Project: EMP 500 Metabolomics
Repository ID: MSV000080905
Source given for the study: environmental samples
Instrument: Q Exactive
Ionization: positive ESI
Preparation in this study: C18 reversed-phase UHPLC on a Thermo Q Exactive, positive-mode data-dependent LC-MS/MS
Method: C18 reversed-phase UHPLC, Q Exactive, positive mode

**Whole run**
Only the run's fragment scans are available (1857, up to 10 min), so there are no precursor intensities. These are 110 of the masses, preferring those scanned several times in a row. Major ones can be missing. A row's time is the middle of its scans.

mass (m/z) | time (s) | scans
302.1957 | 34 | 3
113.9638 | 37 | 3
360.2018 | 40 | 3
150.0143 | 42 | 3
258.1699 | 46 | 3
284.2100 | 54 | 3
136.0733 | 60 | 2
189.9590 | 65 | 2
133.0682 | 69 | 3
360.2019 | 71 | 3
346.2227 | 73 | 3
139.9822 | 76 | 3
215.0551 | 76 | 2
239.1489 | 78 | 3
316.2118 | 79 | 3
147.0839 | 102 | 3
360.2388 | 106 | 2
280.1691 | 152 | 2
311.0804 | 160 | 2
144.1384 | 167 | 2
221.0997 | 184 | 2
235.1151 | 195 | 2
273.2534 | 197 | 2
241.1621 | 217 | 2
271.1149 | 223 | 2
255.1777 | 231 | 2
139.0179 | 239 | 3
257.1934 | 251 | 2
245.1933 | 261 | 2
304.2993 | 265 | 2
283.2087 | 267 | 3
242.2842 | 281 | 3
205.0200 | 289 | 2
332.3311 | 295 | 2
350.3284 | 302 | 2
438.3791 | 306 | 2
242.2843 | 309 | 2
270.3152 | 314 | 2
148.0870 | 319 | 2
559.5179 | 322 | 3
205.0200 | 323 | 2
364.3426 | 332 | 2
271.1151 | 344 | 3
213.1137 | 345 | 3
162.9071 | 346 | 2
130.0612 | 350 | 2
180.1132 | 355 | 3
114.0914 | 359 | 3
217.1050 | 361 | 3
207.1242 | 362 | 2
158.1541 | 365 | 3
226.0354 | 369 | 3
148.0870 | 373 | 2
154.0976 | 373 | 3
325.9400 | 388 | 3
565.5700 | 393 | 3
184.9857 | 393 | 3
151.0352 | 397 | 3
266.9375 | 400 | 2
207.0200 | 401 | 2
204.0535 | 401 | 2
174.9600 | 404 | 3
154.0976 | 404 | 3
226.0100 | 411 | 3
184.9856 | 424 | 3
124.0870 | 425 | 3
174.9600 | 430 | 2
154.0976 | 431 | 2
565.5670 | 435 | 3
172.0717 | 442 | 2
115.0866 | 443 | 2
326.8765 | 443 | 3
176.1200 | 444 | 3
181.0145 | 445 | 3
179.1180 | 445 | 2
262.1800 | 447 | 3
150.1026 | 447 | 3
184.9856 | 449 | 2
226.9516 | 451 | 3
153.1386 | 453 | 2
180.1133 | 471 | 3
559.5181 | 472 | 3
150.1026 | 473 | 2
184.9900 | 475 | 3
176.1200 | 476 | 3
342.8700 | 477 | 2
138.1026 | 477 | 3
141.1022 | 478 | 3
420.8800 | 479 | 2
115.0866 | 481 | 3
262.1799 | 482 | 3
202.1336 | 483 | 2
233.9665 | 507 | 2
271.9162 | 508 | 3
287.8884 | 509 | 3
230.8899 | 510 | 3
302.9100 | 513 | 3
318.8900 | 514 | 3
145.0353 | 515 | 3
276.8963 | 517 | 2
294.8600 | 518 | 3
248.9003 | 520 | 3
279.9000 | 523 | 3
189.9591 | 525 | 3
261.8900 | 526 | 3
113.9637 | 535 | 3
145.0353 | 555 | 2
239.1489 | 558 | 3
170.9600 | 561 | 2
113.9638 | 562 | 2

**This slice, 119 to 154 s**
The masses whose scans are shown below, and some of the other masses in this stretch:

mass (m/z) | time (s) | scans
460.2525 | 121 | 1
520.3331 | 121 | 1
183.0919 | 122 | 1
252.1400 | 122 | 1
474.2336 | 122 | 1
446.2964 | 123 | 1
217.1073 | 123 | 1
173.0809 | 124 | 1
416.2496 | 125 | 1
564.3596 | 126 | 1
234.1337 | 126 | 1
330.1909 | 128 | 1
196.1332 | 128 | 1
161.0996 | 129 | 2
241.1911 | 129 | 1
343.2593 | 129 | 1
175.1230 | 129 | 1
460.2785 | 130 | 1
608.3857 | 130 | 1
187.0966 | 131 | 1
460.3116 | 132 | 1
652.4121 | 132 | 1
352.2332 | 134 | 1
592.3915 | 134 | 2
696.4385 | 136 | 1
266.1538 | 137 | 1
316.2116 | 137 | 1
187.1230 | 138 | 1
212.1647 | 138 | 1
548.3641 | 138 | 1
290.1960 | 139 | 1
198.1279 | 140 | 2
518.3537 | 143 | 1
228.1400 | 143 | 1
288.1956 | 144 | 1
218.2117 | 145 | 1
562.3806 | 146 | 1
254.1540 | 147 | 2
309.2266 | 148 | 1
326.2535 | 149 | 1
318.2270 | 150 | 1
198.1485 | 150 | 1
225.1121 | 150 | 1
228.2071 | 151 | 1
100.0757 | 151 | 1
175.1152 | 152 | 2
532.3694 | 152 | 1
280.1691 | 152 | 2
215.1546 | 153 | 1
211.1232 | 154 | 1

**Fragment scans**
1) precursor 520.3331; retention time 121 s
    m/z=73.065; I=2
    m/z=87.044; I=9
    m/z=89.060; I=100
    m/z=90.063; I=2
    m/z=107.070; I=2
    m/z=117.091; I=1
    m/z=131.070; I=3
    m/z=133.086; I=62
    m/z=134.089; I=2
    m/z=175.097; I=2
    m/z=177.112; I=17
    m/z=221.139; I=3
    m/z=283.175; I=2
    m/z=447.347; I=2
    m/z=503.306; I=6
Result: Neutral formula C22H46O12 ([M+NH4]+); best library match undecaethylene glycol, SMILES OCCOCCOCCOCCOCCOCCOCCOCCOCCOCCOCCO. No standard was run, so an isomer is possible. Class: Organic oxygen compounds > Organooxygen compounds.
Peaks: 503.306: C22H47O12+; 221.139: C10H21O5+; 177.112: C8H17O4+; 175.097: C8H15O4+; 133.086: C6H13O3+; 131.070: C6H11O3+; 89.060: C4H9O2+; 87.044: C4H7O2+; 73.065: C4H9O+

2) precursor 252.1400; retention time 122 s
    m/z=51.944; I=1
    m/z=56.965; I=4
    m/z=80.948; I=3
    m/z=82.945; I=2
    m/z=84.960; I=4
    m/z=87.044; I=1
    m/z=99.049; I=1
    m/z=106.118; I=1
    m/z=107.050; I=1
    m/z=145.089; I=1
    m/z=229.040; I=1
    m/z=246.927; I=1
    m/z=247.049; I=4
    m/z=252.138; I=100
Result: By mass alone: 107.050 C7H7O+.

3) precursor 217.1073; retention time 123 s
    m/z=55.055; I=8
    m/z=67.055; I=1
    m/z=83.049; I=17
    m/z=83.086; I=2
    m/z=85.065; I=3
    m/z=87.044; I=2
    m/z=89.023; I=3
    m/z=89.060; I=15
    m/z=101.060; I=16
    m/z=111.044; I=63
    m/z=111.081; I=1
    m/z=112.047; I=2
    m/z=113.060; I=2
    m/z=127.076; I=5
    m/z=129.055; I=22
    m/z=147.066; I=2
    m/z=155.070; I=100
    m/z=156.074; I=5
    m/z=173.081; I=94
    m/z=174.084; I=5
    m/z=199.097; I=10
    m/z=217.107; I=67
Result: The ion is C10H17O5+. Confidence 0.99.
Peaks: 217.107: C10H17O5+ (precursor); 199.097: C10H15O4+; 173.081: C8H13O4+; 155.070: C8H11O3+; 129.055: C6H9O3+; 127.076: C7H11O2+; 111.044: C6H7O2+; 101.060: C5H9O2+; 89.060: C4H9O2+; 83.049: C5H7O+; 55.055: C4H7+

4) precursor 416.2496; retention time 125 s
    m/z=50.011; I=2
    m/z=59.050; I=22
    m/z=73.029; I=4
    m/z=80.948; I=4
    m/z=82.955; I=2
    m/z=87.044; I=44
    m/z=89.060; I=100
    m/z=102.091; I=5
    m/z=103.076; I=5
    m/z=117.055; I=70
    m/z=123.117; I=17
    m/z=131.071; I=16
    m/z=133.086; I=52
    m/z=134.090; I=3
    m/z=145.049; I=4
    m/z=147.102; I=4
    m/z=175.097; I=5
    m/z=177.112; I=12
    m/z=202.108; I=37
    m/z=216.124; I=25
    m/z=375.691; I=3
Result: The ion is C17H38NO10+. Confidence 0.96.
Peaks: 216.124: C10H18NO4+; 202.108: C9H16NO4+; 177.112: C8H17O4+; 175.097: C8H15O4+; 147.102: C7H15O3+; 145.049: C6H9O4+; 133.086: C6H13O3+; 131.071: C6H11O3+; 123.117: C9H15+; 117.055: C5H9O3+; 103.076: C5H11O2+; 89.060: C4H9O2+; 87.044: C4H7O2+; 59.050: C3H7O+

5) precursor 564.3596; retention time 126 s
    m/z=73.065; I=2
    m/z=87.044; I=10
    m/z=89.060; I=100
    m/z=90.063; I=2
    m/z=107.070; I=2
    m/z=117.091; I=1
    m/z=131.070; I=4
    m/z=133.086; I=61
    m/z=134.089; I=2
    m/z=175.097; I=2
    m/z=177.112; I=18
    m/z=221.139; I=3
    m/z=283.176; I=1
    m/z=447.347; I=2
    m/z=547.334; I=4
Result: dodecaethylene glycol, C24H50O13, [M+NH4]+, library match (level 2). SMILES OCCOCCOCCOCCOCCOCCOCCOCCOCCOCCOCCOCCO. Class: Organic oxygen compounds > Organooxygen compounds.
Peaks: 547.334: C24H51O13+; 221.139: C10H21O5+; 177.112: C8H17O4+; 175.097: C8H15O4+; 133.086: C6H13O3+; 131.070: C6H11O3+; 117.091: C6H13O2+; 89.060: C4H9O2+; 87.044: C4H7O2+; 73.065: C4H9O+

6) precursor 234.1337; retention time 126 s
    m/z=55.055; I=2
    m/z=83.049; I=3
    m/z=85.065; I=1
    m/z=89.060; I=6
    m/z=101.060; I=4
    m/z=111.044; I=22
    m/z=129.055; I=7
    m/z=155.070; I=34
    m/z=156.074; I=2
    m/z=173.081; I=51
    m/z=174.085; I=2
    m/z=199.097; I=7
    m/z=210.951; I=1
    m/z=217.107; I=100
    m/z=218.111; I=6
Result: The ion is C10H20NO5+. Confidence 1.00.
Peaks: 217.107: C10H17O5+; 199.097: C10H15O4+; 173.081: C8H13O4+; 155.070: C8H11O3+; 129.055: C6H9O3+; 111.044: C6H7O2+; 89.060: C4H9O2+

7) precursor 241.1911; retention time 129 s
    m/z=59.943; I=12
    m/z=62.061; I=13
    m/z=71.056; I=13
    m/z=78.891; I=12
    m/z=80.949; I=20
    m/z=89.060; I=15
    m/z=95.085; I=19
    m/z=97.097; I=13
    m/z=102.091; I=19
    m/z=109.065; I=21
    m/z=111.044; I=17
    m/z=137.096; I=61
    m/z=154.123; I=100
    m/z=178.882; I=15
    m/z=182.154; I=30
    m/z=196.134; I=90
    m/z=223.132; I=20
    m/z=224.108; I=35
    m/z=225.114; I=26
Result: Best ion formula, uncertain: C13H25N2O2+. Confidence 0.78.
Peaks: 196.134: C11H18NO2+; 182.154: C11H20NO+; 154.123: C9H16NO+; 137.096: C9H13O+; 111.044: C6H7O2+; 109.065: C7H9O+; 102.091: C5H12NO+; 95.085: C7H11+; 62.061: C2H8NO+

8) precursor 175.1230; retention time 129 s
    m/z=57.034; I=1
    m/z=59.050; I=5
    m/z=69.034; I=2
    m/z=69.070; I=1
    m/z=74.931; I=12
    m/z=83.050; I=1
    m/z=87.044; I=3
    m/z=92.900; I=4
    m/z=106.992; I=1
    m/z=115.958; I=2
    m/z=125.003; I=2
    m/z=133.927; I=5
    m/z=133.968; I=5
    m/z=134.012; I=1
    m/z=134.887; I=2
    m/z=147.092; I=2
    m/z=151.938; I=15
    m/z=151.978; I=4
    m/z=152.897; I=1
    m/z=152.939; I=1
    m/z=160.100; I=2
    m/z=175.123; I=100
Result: Best ion formula, uncertain: C11H15N2+.

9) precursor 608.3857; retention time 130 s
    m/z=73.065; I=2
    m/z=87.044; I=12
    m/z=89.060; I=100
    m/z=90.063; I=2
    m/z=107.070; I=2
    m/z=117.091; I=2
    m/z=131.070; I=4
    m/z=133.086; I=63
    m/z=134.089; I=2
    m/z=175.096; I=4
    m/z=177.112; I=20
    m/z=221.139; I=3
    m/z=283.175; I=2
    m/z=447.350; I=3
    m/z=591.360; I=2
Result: Formula C26H54O14, ion [M+NH4]+. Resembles HO-PEG13-OH (C(COCCOCCOCCOCCOCCOCCOCCO)OCCOCCOCCOCCOCCO) but not peak for peak; possibly an isomer.
Peaks: 221.139: C10H21O5+; 177.112: C8H17O4+; 133.086: C6H13O3+; 117.091: C6H13O2+; 89.060: C4H9O2+; 87.044: C4H7O2+; 73.065: C4H9O+

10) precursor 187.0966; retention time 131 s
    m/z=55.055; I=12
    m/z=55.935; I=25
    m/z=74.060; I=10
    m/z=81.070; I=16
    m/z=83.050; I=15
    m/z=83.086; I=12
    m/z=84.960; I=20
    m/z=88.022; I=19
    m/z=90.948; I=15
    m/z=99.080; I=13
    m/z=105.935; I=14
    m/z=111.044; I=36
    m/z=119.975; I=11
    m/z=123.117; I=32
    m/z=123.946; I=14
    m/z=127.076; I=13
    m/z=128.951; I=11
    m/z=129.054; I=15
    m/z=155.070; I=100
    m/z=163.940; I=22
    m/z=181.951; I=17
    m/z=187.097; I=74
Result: The ion is C9H15O4+. Confidence 1.00.
Peaks: 187.097: C9H15O4+ (precursor); 155.070: C8H11O3+; 129.054: C6H9O3+; 127.076: C7H11O2+; 111.044: C6H7O2+; 99.080: C6H11O+; 83.086: C6H11+; 83.050: C5H7O+; 81.070: C6H9+; 55.055: C4H7+

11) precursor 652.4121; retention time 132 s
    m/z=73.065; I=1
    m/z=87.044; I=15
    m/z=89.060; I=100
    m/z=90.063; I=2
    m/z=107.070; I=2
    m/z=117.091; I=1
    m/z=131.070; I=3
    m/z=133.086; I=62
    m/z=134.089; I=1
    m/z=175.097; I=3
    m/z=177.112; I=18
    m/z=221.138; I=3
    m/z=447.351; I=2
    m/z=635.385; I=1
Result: Level 3: C28H58O15 | [M+NH4]+ | HO-PEG14-OH or isomer | OCCOCCOCCOCCOCCOCCOCCOCCOCCOCCOCCOCCOCCOCCO.
Peaks: 635.385: C28H59O15+; 221.138: C10H21O5+; 177.112: C8H17O4+; 175.097: C8H15O4+; 133.086: C6H13O3+; 131.070: C6H11O3+; 117.091: C6H13O2+; 89.060: C4H9O2+; 87.044: C4H7O2+; 73.065: C4H9O+

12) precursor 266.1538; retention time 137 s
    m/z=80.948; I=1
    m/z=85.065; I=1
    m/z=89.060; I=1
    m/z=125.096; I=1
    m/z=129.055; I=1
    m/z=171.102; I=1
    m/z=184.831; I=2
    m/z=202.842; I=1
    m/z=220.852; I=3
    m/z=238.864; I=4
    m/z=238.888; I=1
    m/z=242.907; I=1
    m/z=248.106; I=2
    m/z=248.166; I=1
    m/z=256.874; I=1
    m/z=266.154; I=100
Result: Best ion formula, uncertain: C18H20NO+. This ion alone may not settle the call.

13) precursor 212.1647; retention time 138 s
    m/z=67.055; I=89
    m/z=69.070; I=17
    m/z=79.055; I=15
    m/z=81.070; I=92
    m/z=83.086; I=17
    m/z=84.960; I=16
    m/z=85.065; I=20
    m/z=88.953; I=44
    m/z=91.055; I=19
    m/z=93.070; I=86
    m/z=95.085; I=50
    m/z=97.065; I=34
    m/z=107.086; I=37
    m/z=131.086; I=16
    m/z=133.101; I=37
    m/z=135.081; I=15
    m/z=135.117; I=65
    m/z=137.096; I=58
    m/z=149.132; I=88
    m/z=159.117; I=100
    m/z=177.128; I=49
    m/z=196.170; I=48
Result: The ion is C12H22NO2+. Confidence 1.00.
Peaks: 177.128: C12H17O+; 159.117: C12H15+; 149.132: C11H17+; 137.096: C9H13O+; 135.117: C10H15+; 135.081: C9H11O+; 133.101: C10H13+; 131.086: C10H11+; 107.086: C8H11+; 97.065: C6H9O+; 95.085: C7H11+; 93.070: C7H9+; 91.055: C7H7+; 85.065: C5H9O+; 83.086: C6H11+; 81.070: C6H9+; 79.055: C6H7+; 69.070: C5H9+; 67.055: C5H7+

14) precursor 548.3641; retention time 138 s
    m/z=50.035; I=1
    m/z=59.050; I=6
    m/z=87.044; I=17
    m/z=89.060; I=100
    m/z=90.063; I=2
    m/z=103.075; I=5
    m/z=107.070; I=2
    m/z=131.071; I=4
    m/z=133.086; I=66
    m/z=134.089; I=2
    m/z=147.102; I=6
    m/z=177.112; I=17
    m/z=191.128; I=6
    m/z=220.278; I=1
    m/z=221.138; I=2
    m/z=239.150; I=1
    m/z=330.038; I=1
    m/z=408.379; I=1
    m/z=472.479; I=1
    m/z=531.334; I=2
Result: Ion C24H54NO12+, likely [M+NH4]+ of C24H50O12; structure open. Confidence 0.93. Likely class: Organooxygen compounds.
Possible structures for C24H50O12 [M+NH4]+ (probability): CCOCCOCCOCCOCCOCCOCCOCCOCCOCCOCCOCCO (in silico): 0.13; not listed: 0.87
Peaks: 191.128: C9H19O4+; 177.112: C8H17O4+; 147.102: C7H15O3+; 133.086: C6H13O3+; 131.071: C6H11O3+; 103.075: C5H11O2+; 89.060: C4H9O2+; 87.044: C4H7O2+; 59.050: C3H7O+

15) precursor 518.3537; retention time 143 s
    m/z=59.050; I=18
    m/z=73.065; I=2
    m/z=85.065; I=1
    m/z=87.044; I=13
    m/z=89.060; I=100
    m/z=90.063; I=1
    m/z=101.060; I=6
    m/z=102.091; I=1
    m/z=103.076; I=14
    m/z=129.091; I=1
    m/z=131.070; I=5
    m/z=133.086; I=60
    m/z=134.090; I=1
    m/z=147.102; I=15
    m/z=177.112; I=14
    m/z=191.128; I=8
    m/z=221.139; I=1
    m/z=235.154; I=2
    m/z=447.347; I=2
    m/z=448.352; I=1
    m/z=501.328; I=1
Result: Ion C23H52NO11+, likely [M+NH4]+ of C23H48O11; structure open. Confidence 0.97. Likely class: Organooxygen compounds.
Peaks: 191.128: C9H19O4+; 177.112: C8H17O4+; 147.102: C7H15O3+; 133.086: C6H13O3+; 131.070: C6H11O3+; 103.076: C5H11O2+; 101.060: C5H9O2+; 89.060: C4H9O2+; 87.044: C4H7O2+; 59.050: C3H7O+

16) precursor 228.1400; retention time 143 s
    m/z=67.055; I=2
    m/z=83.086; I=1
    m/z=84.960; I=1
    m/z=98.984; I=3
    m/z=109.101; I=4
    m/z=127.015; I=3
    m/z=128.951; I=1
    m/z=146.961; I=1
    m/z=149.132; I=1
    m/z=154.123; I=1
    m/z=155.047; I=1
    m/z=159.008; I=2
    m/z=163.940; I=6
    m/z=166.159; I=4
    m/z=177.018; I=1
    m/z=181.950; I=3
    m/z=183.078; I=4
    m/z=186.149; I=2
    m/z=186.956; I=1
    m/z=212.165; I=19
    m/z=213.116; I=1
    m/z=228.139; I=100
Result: By mass alone: 166.159 C11H20N+, 149.132 C11H17+, 109.101 C8H13+, 83.086 C6H11+, 67.055 C5H7+.

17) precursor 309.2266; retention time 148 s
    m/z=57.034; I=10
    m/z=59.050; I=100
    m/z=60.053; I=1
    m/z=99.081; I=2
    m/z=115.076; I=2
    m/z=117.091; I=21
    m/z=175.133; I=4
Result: The ion is C15H33O6+. Confidence 1.00. Likely class: Organooxygen compounds.
Peaks: 175.133: C9H19O3+; 117.091: C6H13O2+; 59.050: C3H7O+; 57.034: C3H5O+

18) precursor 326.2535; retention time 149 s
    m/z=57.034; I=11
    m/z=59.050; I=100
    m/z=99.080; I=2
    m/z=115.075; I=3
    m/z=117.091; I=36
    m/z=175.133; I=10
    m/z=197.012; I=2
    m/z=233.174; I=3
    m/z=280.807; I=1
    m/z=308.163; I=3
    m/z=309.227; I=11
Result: Likely PPG (5), CC(O)COC(C)COC(C)COC(C)COC(C)CO (C15H32O6, [M+NH4]+). Confidence 0.71. Likely class: Organooxygen compounds.
Possible structures for C15H32O6 [M+NH4]+ (probability): PPG (5), CC(O)COC(C)COC(C)COC(C)COC(C)CO: 0.71; OCCCOCCCOCCCOCCCOCCCO: 0.09; CC(O)COCC(C)OC(C)COCC(C)OC(C)CO: 0.03; not listed: 0.17
Peaks: 309.227: C15H33O6+; 175.133: C9H19O3+; 117.091: C6H13O2+; 59.050: C3H7O+; 57.034: C3H5O+

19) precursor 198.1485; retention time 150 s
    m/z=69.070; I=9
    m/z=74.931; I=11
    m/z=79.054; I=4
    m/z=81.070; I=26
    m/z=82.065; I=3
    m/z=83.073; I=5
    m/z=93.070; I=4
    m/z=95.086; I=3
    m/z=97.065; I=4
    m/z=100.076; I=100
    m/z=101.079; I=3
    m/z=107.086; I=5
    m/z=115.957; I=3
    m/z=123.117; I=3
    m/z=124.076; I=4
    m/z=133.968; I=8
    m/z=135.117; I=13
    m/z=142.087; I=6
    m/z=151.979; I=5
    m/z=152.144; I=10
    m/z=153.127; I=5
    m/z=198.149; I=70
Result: The ion is C11H20NO2+. Confidence 0.95.
Peaks: 198.149: C11H20NO2+ (precursor); 153.127: C10H17O+; 152.144: C10H18N+; 142.087: C7H12NO2+; 135.117: C10H15+; 107.086: C8H11+; 100.076: C5H10NO+; 81.070: C6H9+; 79.054: C6H7+; 69.070: C5H9+

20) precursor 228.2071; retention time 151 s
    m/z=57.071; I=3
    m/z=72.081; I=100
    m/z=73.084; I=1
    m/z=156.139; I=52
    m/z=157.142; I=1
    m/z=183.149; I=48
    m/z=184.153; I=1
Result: The ion is C12H26N3O+. Confidence 0.92.
Peaks: 183.149: C10H19N2O+; 156.139: C9H18NO+; 72.081: C4H10N+

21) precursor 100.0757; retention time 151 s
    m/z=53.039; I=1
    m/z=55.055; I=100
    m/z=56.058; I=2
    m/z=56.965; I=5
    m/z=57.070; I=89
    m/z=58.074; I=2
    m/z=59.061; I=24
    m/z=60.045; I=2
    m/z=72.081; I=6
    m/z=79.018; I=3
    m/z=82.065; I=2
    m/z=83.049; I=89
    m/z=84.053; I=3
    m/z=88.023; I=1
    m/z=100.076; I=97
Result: The ion is C5H10NO+. Confidence 1.00.
Peaks: 100.076: C5H10NO+ (precursor); 83.049: C5H7O+; 72.081: C4H10N+; 57.070: C4H9+; 55.055: C4H7+

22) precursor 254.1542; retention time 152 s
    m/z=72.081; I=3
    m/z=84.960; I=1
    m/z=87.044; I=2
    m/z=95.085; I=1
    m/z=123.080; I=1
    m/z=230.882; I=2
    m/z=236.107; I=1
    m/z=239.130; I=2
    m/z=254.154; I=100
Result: Best ion formula, uncertain: C17H20NO+.

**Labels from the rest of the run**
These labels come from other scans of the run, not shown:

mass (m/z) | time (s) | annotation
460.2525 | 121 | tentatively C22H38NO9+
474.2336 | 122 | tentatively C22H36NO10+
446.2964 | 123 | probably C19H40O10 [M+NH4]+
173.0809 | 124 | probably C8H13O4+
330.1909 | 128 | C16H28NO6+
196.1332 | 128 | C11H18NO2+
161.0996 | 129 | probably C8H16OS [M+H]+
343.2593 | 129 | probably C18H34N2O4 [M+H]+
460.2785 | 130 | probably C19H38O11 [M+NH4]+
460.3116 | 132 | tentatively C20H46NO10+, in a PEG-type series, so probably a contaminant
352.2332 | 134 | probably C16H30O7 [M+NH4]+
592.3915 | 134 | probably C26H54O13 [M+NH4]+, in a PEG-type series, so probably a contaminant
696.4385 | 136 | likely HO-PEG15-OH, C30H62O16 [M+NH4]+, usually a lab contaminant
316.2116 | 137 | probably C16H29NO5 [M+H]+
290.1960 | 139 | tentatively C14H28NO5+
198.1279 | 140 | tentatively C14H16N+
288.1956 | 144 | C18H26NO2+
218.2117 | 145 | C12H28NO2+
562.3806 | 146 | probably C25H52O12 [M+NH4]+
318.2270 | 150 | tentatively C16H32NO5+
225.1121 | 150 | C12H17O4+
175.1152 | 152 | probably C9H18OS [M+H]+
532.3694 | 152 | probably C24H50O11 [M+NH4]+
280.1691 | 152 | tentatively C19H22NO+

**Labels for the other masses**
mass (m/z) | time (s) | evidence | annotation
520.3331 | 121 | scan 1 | putatively undecaethylene glycol, C22H46O12 [M+NH4]+, usually a lab contaminant
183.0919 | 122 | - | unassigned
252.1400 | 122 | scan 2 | unassigned
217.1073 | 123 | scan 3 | C10H17O5+
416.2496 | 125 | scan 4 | C17H38NO10+
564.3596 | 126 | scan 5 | putatively dodecaethylene glycol, C24H50O13 [M+NH4]+, usually a lab contaminant
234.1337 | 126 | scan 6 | C10H20NO5+
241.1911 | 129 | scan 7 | tentatively C13H25N2O2+
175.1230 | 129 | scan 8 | tentatively C11H15N2+
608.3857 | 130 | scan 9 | tentatively HO-PEG13-OH or an isomer, C26H54O14 [M+NH4]+, usually a lab contaminant
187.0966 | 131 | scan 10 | C9H15O4+
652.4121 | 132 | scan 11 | tentatively HO-PEG14-OH or an isomer, C28H58O15 [M+NH4]+, usually a lab contaminant
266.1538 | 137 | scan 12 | tentatively C18H20NO+
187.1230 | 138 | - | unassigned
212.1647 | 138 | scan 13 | C12H22NO2+
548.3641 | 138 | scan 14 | probably C24H50O12 [M+NH4]+, in a PEG-type series, so probably a contaminant
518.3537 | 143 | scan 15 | probably C23H48O11 [M+NH4]+
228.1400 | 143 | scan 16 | unassigned
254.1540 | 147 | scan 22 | tentatively C17H20NO+
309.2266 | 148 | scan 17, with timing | probably [M+H]+ of the molecule that gives 326.2535 (likely PPG (5)), usually a lab contaminant
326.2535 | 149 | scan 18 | likely PPG (5), C15H32O6 [M+NH4]+, usually a lab contaminant
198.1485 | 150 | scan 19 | C11H20NO2+
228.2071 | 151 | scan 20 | C12H26N3O+
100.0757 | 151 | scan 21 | C5H10NO+
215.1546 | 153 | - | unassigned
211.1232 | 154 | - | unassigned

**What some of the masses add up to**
- At 149 s, 2 masses probably come from one molecule, likely PPG (5) (C15H32O6), usually a lab contaminant: 326.2535 [M+NH4]+ and 309.2266 [M+H]+.